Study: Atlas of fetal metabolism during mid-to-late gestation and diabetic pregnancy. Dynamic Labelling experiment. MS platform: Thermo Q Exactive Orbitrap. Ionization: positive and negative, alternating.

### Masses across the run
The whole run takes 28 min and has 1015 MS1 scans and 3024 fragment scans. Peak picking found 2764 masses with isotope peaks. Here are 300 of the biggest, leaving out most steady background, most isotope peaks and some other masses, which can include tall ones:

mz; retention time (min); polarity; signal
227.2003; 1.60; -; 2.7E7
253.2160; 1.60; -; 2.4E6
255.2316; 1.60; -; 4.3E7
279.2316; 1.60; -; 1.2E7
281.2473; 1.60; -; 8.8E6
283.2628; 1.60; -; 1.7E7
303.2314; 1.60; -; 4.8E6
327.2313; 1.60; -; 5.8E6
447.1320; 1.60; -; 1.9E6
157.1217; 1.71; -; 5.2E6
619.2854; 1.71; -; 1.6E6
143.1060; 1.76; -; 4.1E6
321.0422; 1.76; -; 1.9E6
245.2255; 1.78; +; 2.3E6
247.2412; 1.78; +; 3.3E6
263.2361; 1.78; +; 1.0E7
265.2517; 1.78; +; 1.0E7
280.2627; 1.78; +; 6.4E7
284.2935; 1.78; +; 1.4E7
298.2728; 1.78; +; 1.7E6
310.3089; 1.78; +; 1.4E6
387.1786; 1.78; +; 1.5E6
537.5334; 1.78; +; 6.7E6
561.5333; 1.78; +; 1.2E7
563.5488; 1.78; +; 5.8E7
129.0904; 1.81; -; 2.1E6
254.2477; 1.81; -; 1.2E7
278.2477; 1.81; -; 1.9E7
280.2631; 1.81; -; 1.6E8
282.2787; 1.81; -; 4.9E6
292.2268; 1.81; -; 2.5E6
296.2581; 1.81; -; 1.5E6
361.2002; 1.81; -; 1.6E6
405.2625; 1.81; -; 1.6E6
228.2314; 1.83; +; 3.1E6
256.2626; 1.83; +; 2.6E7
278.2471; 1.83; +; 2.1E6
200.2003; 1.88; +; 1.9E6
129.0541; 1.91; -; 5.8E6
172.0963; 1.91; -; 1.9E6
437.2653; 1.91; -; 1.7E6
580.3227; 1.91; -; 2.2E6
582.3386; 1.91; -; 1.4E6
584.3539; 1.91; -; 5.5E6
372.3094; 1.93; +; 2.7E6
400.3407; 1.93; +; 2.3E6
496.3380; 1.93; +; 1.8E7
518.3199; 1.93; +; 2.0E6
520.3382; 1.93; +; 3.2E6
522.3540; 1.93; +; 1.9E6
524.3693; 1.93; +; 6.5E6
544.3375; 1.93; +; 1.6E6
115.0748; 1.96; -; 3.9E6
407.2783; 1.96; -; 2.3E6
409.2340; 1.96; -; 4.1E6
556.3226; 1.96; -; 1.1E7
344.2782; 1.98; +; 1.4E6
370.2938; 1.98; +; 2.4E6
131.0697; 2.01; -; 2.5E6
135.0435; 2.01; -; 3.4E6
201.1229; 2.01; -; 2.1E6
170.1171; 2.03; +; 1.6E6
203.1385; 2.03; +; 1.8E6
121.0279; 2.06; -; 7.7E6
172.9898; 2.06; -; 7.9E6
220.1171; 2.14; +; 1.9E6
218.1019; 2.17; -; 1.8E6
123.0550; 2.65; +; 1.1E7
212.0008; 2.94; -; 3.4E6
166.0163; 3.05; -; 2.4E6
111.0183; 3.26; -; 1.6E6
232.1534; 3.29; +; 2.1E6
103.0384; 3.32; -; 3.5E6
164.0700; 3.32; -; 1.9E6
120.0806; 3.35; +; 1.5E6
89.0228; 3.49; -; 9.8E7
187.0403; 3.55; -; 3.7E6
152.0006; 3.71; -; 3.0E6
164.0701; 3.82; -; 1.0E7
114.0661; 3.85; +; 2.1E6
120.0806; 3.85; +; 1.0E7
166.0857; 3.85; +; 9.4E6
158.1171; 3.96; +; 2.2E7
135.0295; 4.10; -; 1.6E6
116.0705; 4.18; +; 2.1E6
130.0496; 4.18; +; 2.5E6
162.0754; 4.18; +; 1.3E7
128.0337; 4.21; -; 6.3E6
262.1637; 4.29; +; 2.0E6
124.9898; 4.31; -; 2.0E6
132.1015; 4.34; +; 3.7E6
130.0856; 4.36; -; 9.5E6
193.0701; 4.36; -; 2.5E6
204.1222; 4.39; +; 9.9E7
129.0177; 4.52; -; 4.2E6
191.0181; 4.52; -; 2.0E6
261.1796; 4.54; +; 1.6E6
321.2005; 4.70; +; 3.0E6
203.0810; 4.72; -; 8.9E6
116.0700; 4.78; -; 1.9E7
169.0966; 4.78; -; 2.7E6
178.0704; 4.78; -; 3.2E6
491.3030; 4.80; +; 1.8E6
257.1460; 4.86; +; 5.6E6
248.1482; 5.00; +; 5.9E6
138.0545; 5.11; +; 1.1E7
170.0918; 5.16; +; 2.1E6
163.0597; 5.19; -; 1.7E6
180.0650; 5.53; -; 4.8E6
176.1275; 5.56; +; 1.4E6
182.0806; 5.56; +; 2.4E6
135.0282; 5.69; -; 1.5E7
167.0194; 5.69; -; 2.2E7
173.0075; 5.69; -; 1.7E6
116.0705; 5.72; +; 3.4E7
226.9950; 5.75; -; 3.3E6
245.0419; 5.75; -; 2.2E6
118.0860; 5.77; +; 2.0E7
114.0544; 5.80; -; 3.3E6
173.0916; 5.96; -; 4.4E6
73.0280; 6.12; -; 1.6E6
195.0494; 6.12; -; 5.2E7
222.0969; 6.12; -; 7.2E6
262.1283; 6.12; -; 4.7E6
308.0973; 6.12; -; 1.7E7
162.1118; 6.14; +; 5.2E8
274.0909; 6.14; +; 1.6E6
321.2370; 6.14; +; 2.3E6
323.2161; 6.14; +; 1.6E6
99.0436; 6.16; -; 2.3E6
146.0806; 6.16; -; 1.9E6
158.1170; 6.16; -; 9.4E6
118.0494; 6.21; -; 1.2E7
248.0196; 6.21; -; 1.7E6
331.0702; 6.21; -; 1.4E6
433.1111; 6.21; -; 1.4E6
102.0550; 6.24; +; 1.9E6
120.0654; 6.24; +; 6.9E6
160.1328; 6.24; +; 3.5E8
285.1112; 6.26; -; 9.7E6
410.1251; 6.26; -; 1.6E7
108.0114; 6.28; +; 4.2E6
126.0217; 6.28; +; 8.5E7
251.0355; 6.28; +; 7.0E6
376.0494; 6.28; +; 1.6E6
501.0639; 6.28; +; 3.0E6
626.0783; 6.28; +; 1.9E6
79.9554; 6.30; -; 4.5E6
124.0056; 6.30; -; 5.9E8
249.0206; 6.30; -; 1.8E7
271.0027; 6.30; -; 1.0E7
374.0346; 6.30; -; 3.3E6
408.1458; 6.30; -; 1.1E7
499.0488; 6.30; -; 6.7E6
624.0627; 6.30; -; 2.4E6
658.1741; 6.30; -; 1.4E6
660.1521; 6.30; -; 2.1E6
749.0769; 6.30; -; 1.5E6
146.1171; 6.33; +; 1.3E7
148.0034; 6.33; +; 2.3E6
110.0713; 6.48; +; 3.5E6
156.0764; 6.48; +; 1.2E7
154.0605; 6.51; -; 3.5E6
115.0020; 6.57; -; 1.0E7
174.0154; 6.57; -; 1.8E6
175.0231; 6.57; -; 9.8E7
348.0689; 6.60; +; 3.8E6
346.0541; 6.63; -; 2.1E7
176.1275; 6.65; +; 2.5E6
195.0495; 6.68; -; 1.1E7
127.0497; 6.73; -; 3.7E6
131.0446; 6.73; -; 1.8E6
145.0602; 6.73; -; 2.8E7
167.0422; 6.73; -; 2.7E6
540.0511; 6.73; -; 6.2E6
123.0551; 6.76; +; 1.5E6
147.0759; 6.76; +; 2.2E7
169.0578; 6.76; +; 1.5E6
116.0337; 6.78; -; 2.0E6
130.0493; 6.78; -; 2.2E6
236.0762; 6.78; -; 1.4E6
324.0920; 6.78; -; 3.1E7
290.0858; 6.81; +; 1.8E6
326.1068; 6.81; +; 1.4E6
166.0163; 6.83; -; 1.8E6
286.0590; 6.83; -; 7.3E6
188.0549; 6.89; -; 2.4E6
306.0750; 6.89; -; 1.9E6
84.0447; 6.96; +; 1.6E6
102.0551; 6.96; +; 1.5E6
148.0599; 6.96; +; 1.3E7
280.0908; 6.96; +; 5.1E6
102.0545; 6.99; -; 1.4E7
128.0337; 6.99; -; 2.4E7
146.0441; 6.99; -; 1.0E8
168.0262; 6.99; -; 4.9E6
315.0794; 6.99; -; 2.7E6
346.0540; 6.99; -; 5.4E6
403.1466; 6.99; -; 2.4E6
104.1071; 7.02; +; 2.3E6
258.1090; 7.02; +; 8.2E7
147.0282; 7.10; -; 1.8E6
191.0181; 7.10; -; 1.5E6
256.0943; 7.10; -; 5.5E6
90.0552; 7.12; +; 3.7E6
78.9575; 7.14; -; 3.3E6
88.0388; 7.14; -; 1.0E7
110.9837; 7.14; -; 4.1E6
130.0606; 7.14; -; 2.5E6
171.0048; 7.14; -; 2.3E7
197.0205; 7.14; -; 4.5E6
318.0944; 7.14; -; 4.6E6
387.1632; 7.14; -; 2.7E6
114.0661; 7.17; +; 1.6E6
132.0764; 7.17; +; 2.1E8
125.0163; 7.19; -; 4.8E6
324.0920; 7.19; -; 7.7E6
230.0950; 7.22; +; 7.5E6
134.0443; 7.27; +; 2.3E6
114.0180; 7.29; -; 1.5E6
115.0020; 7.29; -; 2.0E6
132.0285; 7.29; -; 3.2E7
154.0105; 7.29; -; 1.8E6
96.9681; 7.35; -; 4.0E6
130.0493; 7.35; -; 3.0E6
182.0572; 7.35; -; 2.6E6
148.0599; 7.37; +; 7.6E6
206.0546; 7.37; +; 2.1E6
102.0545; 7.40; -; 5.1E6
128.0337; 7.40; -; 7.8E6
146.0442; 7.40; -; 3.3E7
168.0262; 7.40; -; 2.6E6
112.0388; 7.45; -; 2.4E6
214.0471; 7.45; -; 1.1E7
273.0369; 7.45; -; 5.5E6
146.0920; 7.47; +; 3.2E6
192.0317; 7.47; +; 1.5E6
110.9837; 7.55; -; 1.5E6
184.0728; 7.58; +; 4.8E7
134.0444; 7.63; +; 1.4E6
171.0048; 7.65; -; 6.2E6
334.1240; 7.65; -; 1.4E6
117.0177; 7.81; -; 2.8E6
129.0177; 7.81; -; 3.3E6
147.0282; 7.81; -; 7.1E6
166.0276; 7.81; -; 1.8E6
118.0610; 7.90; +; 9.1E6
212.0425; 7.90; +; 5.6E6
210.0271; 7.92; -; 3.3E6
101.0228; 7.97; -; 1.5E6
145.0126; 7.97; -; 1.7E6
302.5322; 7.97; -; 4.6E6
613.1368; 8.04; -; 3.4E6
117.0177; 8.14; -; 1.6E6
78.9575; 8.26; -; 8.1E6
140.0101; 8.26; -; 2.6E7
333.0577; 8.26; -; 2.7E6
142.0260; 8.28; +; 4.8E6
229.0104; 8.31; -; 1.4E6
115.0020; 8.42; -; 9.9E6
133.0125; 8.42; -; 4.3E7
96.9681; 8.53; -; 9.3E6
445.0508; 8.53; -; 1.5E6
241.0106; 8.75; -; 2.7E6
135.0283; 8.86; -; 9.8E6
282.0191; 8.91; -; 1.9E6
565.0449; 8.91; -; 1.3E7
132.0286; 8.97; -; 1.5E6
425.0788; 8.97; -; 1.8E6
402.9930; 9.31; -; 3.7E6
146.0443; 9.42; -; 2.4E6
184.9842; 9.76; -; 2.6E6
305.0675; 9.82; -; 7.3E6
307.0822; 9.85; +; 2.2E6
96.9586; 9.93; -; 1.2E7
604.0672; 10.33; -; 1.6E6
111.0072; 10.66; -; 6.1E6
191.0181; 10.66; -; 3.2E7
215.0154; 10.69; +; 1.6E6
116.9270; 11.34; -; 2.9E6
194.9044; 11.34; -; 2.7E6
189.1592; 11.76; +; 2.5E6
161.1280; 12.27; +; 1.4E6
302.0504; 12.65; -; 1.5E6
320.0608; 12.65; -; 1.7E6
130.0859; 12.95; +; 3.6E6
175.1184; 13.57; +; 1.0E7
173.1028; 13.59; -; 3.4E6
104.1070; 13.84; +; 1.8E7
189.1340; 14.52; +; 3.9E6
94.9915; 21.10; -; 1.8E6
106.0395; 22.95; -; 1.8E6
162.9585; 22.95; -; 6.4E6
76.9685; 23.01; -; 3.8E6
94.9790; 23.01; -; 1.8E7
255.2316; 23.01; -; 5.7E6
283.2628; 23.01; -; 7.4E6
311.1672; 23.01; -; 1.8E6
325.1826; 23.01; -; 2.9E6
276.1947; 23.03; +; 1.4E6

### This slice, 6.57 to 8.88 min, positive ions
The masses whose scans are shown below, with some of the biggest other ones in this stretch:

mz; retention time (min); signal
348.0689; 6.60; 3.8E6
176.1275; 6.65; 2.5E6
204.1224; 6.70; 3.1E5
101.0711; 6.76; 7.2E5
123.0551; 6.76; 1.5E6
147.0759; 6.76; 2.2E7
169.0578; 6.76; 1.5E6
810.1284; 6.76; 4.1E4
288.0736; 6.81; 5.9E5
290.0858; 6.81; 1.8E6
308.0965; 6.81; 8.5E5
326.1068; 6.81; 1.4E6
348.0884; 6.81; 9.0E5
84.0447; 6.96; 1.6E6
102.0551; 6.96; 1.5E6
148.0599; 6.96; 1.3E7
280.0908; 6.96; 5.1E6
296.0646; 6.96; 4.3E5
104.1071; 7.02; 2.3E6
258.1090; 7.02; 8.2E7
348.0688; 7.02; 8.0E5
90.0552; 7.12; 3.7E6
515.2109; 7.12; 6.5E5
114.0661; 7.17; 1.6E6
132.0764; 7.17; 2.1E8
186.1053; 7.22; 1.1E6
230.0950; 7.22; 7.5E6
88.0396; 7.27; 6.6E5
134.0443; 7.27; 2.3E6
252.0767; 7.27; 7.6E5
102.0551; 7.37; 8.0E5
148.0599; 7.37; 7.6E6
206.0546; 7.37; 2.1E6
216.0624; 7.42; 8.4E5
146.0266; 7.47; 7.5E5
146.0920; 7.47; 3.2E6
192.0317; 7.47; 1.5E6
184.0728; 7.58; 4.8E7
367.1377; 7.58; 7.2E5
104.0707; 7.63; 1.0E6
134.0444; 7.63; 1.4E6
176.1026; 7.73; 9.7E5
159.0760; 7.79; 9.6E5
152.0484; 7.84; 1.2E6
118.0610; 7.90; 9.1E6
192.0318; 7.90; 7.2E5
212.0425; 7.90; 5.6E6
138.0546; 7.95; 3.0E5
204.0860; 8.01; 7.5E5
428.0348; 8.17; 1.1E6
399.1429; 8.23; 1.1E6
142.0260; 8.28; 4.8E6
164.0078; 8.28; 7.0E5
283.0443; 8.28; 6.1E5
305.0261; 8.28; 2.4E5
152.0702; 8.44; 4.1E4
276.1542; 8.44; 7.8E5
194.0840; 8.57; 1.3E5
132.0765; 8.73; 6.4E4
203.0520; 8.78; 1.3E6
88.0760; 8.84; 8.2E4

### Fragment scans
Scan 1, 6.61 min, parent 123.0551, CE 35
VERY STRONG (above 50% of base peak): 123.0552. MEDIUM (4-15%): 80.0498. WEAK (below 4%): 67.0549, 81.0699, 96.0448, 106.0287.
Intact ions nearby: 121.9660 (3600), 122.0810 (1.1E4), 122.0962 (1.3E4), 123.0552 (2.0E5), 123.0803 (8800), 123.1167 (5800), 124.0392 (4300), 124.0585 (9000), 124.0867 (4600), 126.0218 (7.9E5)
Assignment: Tentatively Nicotinamide, NC(=O)c1cccnc1 (C6H6N2O, [M+H]+).
Possible structures for C6H6N2O [M+H]+ (probability):
- Nicotinamide, NC(=O)c1cccnc1 (0.54)
- other (0.46)
Fragment ions:
- 67.0549: C5H7+
- 80.0498: C5H6N+
- 96.0448: C5H6NO+
- 106.0287: C6H4NO+
- 123.0552: precursor

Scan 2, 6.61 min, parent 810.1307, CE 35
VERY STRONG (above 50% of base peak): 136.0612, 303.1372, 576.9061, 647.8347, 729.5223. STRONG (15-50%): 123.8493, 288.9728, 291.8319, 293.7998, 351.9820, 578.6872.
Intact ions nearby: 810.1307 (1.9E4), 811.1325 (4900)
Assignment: Tentatively Acetyl-CoA, CC(=O)SCCNC(=O)CCNC(=O)C(O)C(C)(C)COP(=O)(O)OP(=O)(O)OCC1OC(n2cnc3c(N)ncnc32)C(O)C1OP(=O)(O)O (C23H38N7O17P3S, [M+H]+).

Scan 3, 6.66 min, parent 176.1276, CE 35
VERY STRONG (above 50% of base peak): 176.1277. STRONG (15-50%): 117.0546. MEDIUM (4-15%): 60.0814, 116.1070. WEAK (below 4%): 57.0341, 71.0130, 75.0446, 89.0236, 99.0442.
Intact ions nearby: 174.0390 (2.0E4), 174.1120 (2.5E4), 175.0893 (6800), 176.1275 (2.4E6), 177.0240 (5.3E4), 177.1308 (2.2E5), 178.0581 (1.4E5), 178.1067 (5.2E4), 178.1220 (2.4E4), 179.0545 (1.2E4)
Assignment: The ion is C8H18NO3+.
Fragment ions:
- 57.0341: C3H5O+
- 60.0814: C3H10N+
- 75.0446: C3H7O2+
- 89.0236: C3H5O3+
- 99.0442: C5H7O2+
- 116.1070: C6H14NO+
- 117.0546: C5H9O3+
- 176.1277: precursor

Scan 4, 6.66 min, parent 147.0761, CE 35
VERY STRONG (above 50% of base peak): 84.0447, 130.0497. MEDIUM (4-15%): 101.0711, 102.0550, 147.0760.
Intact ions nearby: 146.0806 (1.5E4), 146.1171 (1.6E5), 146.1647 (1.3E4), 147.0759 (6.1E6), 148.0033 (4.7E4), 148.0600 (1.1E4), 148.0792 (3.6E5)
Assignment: Best structure, with high confidence: Glutamine, NC(=O)CCC(N)C(=O)O (C5H10N2O3, [M+H]+).
Possible structures for C5H10N2O3 [M+H]+ (probability):
- Glutamine, NC(=O)CCC(N)C(=O)O (0.91)
- other (0.09)
Fragment ions:
- 84.0447: C4H6NO+
- 101.0711: C4H9N2O+
- 102.0550: C4H8NO2+
- 130.0497: C5H8NO3+
- 147.0760: precursor

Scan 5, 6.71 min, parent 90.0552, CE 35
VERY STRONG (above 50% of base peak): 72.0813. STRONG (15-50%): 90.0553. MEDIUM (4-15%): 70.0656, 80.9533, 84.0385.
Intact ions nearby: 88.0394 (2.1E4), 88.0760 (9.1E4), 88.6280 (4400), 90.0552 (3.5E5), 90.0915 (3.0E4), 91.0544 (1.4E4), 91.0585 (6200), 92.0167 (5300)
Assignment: The ion is C3H8NO2+. This scan alone may not settle the call. Some main peaks are unassigned, so the spectrum may be mixed.

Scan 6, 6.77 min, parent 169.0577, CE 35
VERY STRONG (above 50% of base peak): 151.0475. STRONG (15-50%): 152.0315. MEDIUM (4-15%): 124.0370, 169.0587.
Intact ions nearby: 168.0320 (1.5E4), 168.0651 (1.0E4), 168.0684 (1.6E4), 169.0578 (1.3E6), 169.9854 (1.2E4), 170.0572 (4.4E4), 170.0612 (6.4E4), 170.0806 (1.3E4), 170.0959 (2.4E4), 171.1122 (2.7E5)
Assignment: Appears at about the same time as scan 4, and the two masses fit one molecule, C5H10N2O3, as [M+H]+ there and [M+Na]+ here. Best structure, with high confidence: Glutamine, NC(=O)CCC(N)C(=O)O (C5H10N2O3, [M+Na]+).
Possible structures for C5H10N2O3 [M+Na]+ (probability):
- Glutamine, NC(=O)CCC(N)C(=O)O (0.94)
- other (0.06)
Fragment ions:
- 124.0370: C4H7NNaO2+
- 151.0475: C5H8N2NaO2+
- 152.0315: C5H7NNaO3+
- 169.0587: precursor

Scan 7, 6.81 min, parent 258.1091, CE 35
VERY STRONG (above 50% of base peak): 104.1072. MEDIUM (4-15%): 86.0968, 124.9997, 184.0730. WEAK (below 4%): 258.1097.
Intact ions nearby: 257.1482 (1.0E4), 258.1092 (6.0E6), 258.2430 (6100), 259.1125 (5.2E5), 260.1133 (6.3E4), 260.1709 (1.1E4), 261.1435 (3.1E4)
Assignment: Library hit: Glycero-3-phosphocholine; C8H21NO6P; [M]+; C[N+](C)(C)CCOP(=O)(O)OCC(O)CO.
Fragment ions:
- 86.0968: C5H12N+
- 104.1072: C5H14NO+
- 124.9997: C2H6O4P+
- 184.0730: C5H15NO4P+
- 258.1097: precursor

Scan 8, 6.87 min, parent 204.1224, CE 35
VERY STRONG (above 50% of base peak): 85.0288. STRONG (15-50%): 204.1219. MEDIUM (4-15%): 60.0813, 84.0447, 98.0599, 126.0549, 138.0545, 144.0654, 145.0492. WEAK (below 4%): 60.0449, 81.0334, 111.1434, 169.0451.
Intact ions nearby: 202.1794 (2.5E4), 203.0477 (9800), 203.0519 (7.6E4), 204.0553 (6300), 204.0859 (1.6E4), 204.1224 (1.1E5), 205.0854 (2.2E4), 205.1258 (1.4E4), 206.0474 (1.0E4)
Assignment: [M]+ of C9H18NO4; a weak lead is Acetylcarnitine, CC(=O)OC(CC(=O)O)C[N+](C)(C)C or something close to it. Likely class: Fatty Acyls.
Fragment ions:
- 60.0813: C3H10N+
- 84.0447: C4H6NO+
- 85.0288: C4H5O2+
- 98.0599: C5H8NO+
- 126.0549: C6H8NO2+
- 138.0545: C7H8NO2+
- 144.0654: C6H10NO3+
- 145.0492: C6H9O4+
- 204.1219: precursor

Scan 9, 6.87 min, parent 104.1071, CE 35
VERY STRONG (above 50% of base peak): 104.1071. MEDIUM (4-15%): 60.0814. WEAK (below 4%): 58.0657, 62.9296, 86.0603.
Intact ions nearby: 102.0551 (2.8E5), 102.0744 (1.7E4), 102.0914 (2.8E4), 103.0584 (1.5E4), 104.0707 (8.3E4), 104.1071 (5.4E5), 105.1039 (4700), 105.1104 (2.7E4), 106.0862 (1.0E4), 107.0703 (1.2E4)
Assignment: Elutes with scan 7, whose fragments include this mass, so it may be a piece broken off in the ion source. From this scan alone: The ion is C5H14NO+. May be an in-source fragment.
Fragment ions:
- 58.0657: C3H8N+
- 60.0814: C3H10N+
- 104.1071: precursor

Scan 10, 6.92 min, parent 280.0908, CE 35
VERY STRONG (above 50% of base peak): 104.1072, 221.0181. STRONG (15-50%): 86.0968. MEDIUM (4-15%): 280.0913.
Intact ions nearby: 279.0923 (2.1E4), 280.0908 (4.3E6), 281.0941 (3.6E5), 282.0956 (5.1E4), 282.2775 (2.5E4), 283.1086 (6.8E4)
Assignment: Best structure, with high confidence: Glycero-3-phosphocholine, C[N+](C)(C)CCOP(=O)([O-])OCC(O)CO (C8H20NO6P, [M+Na]+). Likely class: Glycerophospholipids.
Possible structures for C8H20NO6P [M+Na]+ (probability):
- Glycero-3-phosphocholine, C[N+](C)(C)CCOP(=O)([O-])OCC(O)CO (0.98)
- other (0.02)
Fragment ions:
- 86.0968: C5H12N+
- 104.1072: C5H14NO+ choline
- 221.0181: C5H11NaO6P+
- 280.0913: precursor

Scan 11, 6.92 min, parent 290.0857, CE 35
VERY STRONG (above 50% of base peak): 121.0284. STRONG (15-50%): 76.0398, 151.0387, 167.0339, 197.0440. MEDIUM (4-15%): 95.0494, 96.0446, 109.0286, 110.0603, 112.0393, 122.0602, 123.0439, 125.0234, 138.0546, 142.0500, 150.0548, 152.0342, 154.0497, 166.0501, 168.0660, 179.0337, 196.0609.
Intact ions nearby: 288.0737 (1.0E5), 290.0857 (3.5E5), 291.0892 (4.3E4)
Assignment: Level 3: related to the [M+H-2H2O]+ ion of N-acetylneuraminate, CC(=O)NC1C(O)CC(O)(C(=O)O)OC1C(O)C(O)CO, with +O (+15.9949 Da). That gives C11H16NO8+. Reads as an extra oxygen (hydroxylated or oxidized form). The scaffold is a hypothesis.
Fragment ions:
- 76.0398: C2H6NO2+
- 95.0494: C6H7O+
- 96.0446: C5H6NO+
- 110.0603: C6H8NO+
- 112.0393: C5H6NO2+
- 121.0284: C7H5O2+
- 122.0602: C7H8NO+
- 123.0439: C7H7O2+
- 125.0234: C6H5O3+
- 138.0546: C7H8NO2+
- 142.0500: C6H8NO3+
- 150.0548: C8H8NO2+
- 151.0387: C8H7O3+
- 152.0342: C7H6NO3+
- 154.0497: C7H8NO3+
- 166.0501: C8H8NO3+
- 167.0339: C8H7O4+
- 168.0660: C8H10NO3+
- 179.0337: C9H7O4+
- 196.0609: C9H10NO4+
- 197.0440: C9H9O5+

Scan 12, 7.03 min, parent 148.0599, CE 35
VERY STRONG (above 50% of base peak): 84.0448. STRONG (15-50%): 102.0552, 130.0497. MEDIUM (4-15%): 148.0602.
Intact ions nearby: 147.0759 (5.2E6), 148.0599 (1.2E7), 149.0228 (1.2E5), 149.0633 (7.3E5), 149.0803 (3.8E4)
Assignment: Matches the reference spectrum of glutamic acid. Formula C5H9NO4, ion [M+H]+, structure C(=O)(O)CCC(N)C(=O)O.
Fragment ions:
- 84.0448: C4H6NO+
- 102.0552: C4H8NO2+
- 130.0497: C5H8NO3+
- 148.0602: precursor

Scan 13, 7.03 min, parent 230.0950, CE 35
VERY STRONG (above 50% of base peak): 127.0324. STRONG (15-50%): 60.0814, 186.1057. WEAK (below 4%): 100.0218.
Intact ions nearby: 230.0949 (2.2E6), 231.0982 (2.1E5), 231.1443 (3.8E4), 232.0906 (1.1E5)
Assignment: Putatively Ergothioneine (C9H16N3O2S, [M]+): C[N+](C)(C)C(Cc1c[nH]c(=S)[nH]1)C(=O)O.
Fragment ions:
- 60.0814: C3H10N+ protonated trimethylamine
- 100.0218: C4H6NS+
- 127.0324: C5H7N2S+
- 186.1057: C8H16N3S+

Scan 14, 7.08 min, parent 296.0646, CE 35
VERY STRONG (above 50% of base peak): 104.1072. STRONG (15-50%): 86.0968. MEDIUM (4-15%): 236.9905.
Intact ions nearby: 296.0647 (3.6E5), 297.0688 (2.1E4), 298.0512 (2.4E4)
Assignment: Appears at about the same time as scan 10, and together they fit one molecule, C8H20NO6P, as [M+Na]+ there and [M+K]+ here. Best structure, with high confidence: Glycero-3-phosphocholine, C[N+](C)(C)CCOP(=O)([O-])OCC(O)CO (C8H20NO6P, [M+K]+).
Possible structures for C8H20NO6P [M+K]+ (probability):
- Glycero-3-phosphocholine, C[N+](C)(C)CCOP(=O)([O-])OCC(O)CO (0.95)
- other (0.05)
Fragment ions:
- 86.0968: C5H12N+
- 104.1072: C5H14NO+ choline

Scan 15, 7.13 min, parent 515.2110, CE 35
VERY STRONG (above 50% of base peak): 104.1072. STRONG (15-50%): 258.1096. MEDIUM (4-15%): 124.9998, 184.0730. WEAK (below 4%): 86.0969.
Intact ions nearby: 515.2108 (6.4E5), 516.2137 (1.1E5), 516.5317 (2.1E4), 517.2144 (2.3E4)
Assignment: The ion is C16H41N2O12P2+. Likely class: Glycerophospholipids.
Fragment ions:
- 104.1072: C5H14NO+
- 124.9998: C2H6O4P+
- 184.0730: C5H15NO4P+
- 258.1096: C8H21NO6P+

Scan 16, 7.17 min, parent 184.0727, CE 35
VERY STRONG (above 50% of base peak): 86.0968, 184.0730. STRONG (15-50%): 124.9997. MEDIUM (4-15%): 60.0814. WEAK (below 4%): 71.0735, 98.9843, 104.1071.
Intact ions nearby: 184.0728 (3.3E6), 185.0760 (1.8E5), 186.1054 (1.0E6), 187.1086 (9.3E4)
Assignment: The ion is C5H15NO4P+.
Fragment ions:
- 60.0814: C3H10N+
- 86.0968: C5H12N+
- 98.9843: H4O4P+
- 124.9997: C2H6O4P+
- 184.0730: precursor

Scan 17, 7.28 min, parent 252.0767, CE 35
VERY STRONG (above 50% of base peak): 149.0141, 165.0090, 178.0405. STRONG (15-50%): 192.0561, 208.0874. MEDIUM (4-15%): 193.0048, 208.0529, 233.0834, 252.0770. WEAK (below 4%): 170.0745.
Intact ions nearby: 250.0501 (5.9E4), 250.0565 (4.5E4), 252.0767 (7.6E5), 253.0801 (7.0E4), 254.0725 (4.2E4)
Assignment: Tentatively Ergothioneine, C[N+](C)(C)C(Cc1cnc([S-])[nH]1)C(=O)O (C9H15N3O2S, [M+Na]+).
Possible structures for C9H15N3O2S [M+Na]+ (probability):
- Ergothioneine, C[N+](C)(C)C(Cc1cnc([S-])[nH]1)C(=O)O (0.51)
- other (0.49)
Fragment ions:
- 149.0141: C5H6N2NaS+
- 165.0090: C5H6N2NaOS+
- 178.0405: C6H9N3NaS+
- 192.0561: C7H11N3NaS+
- 193.0048: C6H6N2NaO2S+
- 208.0874: C8H15N3NaS+
- 252.0770: precursor

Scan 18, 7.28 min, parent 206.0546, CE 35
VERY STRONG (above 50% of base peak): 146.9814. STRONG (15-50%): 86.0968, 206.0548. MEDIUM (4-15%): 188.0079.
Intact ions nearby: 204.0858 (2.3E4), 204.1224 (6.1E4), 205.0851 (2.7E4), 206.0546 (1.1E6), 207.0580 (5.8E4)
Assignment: [M+Na]+ of C5H14NO4P, probably Phosphocholine, C[N+](C)(C)CCOP(=O)([O-])O.
Possible structures for C5H14NO4P [M+Na]+ (probability):
- Phosphocholine, C[N+](C)(C)CCOP(=O)([O-])O (0.74)
- other (0.26)
Fragment ions:
- 86.0968: C5H12N+
- 146.9814: C2H5NaO4P+
- 206.0548: precursor

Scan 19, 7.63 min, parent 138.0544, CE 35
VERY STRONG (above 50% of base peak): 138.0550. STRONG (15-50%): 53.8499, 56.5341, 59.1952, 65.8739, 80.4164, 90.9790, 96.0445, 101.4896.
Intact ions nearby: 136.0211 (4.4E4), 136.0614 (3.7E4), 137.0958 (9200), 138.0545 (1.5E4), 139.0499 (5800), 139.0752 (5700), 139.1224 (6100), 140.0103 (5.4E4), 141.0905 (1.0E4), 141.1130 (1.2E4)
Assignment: The ion is C7H8NO2+. This scan alone may not settle the call.

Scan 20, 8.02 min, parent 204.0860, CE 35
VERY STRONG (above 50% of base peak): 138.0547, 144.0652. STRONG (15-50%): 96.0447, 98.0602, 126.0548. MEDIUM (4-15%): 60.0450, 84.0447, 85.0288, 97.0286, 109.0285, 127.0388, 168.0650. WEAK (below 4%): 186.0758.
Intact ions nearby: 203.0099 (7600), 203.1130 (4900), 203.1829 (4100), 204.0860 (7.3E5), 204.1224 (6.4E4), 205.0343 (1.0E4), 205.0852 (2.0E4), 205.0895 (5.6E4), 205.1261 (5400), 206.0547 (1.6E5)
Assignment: [M+H-H2O]+ of C8H15NO6; probably N-acetylglucosamine, CC(=O)NC1C(O)OC(CO)C(O)C1O or a near isomer.
Possible structures (probability):
- N-acetylglucosamine, CC(=O)NC1C(O)OC(CO)C(O)C1O as [M+H-H2O]+ (0.28)
- N-Acetyl-D-Mannosamine, CC(=O)NC(C=O)C(O)C(O)C(O)CO as [M+H-H2O]+ (0.12)
- CC(=O)NC1C2OCC(O2)C(O)C1O as [M+H]+ (0.10)
- CC(=O)NC1C(O)C(O)OC(CO)C1O as [M+H-H2O]+ (0.04)
- other (0.46)
Fragment ions:
- 60.0450: C2H6NO+
- 84.0447: C4H6NO+
- 85.0288: C4H5O2+
- 96.0447: C5H6NO+
- 97.0286: C5H5O2+
- 98.0602: C5H8NO+
- 109.0285: C6H5O2+
- 126.0548: C6H8NO2+
- 127.0388: C6H7O3+
- 138.0547: C7H8NO2+
- 144.0652: C6H10NO3+
- 168.0650: C8H10NO3+

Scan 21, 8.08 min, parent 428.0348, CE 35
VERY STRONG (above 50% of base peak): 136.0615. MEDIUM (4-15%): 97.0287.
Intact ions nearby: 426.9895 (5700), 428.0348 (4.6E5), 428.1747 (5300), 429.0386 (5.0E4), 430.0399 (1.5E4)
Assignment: Tentatively Adenosine 5'-diphosphate, Nc1ncnc2c1ncn2C1OC(COP(=O)(O)OP(=O)(O)O)C(O)C1O (C10H15N5O10P2, [M+H]+).
Possible structures for C10H15N5O10P2 [M+H]+ (probability):
- Adenosine 5'-diphosphate, Nc1ncnc2c1ncn2C1OC(COP(=O)(O)OP(=O)(O)O)C(O)C1O (0.69)
- Adenosine 3',5'-diphosphate, Nc1ncnc2c1ncn2C1OC(COP(=O)(O)O)C(OP(=O)(O)O)C1O (0.05)
- other (0.26)
Fragment ions:
- 97.0287: C5H5O2+
- 136.0615: C5H6N5+

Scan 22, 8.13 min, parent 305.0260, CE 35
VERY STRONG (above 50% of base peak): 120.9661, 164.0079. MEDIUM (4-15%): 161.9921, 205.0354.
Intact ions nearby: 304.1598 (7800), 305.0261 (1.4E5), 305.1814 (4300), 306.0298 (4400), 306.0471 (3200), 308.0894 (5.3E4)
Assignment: Tentative composition C4H16N2NaO8P2+. Another ion of the same compound would help confirm this. Some main peaks are unassigned, so the spectrum may be mixed.

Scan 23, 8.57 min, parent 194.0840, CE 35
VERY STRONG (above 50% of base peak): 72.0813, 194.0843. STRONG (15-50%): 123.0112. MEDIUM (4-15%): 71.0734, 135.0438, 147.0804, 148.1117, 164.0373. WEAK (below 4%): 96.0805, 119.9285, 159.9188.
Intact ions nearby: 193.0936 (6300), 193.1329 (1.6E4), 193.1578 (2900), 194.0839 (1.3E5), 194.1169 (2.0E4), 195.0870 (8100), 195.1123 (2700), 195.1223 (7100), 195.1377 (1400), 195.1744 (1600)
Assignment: Tentative composition C7H16NO3S+.
Fragment ions:
- 72.0813: C4H10N+
- 123.0112: C3H7O3S+
- 164.0373: C5H10NO3S+
- 194.0843: precursor

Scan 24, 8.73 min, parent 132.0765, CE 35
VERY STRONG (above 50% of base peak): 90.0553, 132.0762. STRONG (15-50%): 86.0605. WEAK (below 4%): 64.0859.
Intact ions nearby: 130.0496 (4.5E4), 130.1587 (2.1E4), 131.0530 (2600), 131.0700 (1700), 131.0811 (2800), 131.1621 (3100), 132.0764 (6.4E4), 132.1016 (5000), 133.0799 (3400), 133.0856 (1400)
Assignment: Likely formula C4H9N3O2 ([M+H]+, ion C4H10N3O2+).
Possible structures for C4H9N3O2 [M+H]+ (probability):
- Creatine, CN(CC(=O)O)C(=N)N (0.32)
- 2-carbamimidamidopropanoic acid, CC(NC(=N)N)C(=O)O (0.04)
- other (0.64)
Fragment ions:
- 90.0553: C3H8NO2+
- 132.0762: precursor

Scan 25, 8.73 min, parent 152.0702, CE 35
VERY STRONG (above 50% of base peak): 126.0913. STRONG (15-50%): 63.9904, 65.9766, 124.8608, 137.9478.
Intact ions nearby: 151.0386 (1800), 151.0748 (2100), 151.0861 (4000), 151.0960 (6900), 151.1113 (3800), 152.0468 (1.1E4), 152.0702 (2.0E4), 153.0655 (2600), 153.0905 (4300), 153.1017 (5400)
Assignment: Tentative composition C8H10NO2+. Some main peaks are unassigned, so the spectrum may be mixed.

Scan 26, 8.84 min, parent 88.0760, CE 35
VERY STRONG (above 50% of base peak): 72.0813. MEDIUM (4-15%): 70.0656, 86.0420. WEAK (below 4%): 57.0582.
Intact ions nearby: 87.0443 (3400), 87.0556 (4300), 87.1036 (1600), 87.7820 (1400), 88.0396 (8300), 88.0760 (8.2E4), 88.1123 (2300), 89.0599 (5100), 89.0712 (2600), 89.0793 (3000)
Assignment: The ion is C4H10NO+.

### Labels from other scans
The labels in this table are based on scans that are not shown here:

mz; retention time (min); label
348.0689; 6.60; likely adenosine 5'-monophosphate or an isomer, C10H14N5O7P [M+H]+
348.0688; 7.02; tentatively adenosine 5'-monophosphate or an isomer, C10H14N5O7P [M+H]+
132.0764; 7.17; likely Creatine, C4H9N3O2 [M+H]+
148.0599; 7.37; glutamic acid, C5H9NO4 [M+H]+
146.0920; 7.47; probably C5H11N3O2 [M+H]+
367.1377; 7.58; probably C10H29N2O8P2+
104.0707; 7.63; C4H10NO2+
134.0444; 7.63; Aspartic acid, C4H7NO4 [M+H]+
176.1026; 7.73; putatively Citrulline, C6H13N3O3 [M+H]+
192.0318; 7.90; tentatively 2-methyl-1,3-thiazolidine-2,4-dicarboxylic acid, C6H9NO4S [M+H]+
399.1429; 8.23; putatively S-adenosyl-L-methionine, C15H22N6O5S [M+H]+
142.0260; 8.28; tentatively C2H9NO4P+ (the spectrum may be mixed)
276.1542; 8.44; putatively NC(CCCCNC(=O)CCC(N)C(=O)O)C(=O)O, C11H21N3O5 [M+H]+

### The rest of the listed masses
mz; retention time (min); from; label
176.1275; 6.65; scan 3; C8H18NO3+
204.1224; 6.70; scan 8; tentatively Acetylcarnitine or an isomer, C9H18NO4 [M]+
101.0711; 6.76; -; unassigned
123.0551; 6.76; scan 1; tentatively Nicotinamide, C6H6N2O [M+H]+
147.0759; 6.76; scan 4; Glutamine, C5H10N2O3 [M+H]+
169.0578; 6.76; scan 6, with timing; probably [M+Na]+ of the molecule that gives 147.0759 (Glutamine)
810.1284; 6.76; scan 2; tentatively Acetyl-CoA, C23H38N7O17P3S [M+H]+
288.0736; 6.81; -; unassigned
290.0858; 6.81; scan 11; C11H16NO8+
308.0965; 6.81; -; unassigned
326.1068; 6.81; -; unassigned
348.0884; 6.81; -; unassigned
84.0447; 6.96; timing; probably an in-source fragment of the molecule that gives 148.0599 (putatively glutamic acid)
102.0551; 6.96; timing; probably an in-source fragment of the molecule that gives 148.0599 (putatively glutamic acid)
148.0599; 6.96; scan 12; putatively glutamic acid, C5H9NO4 [M+H]+
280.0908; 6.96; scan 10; Glycero-3-phosphocholine, C8H20NO6P [M+Na]+
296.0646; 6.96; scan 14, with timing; probably [M+K]+ of the molecule that gives 280.0908 (Glycero-3-phosphocholine)
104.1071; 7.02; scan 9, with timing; C5H14NO+, probably an in-source fragment of the molecule that gives 258.1090 (putatively Glycero-3-phosphocholine)
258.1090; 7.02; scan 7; putatively Glycero-3-phosphocholine, C8H21NO6P [M]+
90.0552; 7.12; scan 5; probably C3H8NO2+ (the spectrum may be mixed)
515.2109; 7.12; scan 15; C16H41N2O12P2+
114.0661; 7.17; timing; probably [M+H-H2O]+ of the molecule that gives 132.0764 (likely Creatine)
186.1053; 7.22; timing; probably an in-source fragment of the molecule that gives 230.0950 (putatively Ergothioneine)
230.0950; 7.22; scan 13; putatively Ergothioneine, C9H16N3O2S [M]+
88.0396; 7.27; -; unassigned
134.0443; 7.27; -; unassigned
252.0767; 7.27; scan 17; tentatively Ergothioneine, C9H15N3O2S [M+Na]+
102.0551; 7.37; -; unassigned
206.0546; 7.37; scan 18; likely Phosphocholine, C5H14NO4P [M+Na]+
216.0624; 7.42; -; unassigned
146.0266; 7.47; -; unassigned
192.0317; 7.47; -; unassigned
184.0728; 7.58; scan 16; C5H15NO4P+
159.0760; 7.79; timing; probably [M+H-NH3]+ of the molecule that gives 176.1026 (putatively Citrulline)
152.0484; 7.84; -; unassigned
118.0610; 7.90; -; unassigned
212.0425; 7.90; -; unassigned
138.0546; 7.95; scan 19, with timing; C7H8NO2+, probably an in-source fragment of the molecule that gives 204.0860 (likely N-acetylglucosamine or an isomer)
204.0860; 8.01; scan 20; likely N-acetylglucosamine or an isomer, C8H15NO6 [M+H-H2O]+
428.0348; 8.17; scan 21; tentatively Adenosine 5'-diphosphate, C10H15N5O10P2 [M+H]+
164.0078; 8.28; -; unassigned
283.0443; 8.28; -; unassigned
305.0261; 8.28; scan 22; tentatively C4H16N2NaO8P2+ (the spectrum may be mixed)
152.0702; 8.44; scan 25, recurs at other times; tentatively C8H10NO2+ (the spectrum may be mixed) (perhaps background, or a peak's tail)
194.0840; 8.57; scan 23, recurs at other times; tentatively C7H16NO3S+ (perhaps background, or a peak's tail)
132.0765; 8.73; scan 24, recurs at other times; probably C4H9N3O2 [M+H]+ (perhaps background, or a peak's tail)
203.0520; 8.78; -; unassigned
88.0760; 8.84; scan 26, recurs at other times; probably C4H10NO+ (perhaps background, or a peak's tail)

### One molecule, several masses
- At 6.76 min, 2 masses probably come from one molecule, Glutamine (C5H10N2O3): 147.0759 [M+H]+ and 169.0578 [M+Na]+.
- At 6.96 min, 3 masses probably come from one molecule, putatively glutamic acid (C5H9NO4): 148.0599 [M+H]+, 84.0447 fragment and 102.0551 fragment.
- At 6.96 min, 2 masses probably come from one molecule, Glycero-3-phosphocholine (C8H20NO6P): 280.0908 [M+Na]+ and 296.0646 [M+K]+.
- At 7.02 min, 2 masses probably come from one molecule, putatively Glycero-3-phosphocholine (C8H21NO6P): 258.1090 [M]+ and 104.1071 fragment.
- At 7.17 min, 2 masses probably come from one molecule, likely Creatine (C4H9N3O2): 132.0764 [M+H]+ and 114.0661 [M+H-H2O]+.
- At 7.22 min, 2 masses probably come from one molecule, putatively Ergothioneine (C9H16N3O2S): 230.0950 [M]+ and 186.1053 fragment.
- At 7.73 min, 2 masses probably come from one molecule, putatively Citrulline (C6H13N3O3): 176.1026 [M+H]+ and 159.0760 [M+H-NH3]+.
- At 8.01 min, 2 masses probably come from one molecule, likely N-acetylglucosamine or an isomer (C8H15NO6): 204.0860 [M+H-H2O]+ and 138.0546 fragment.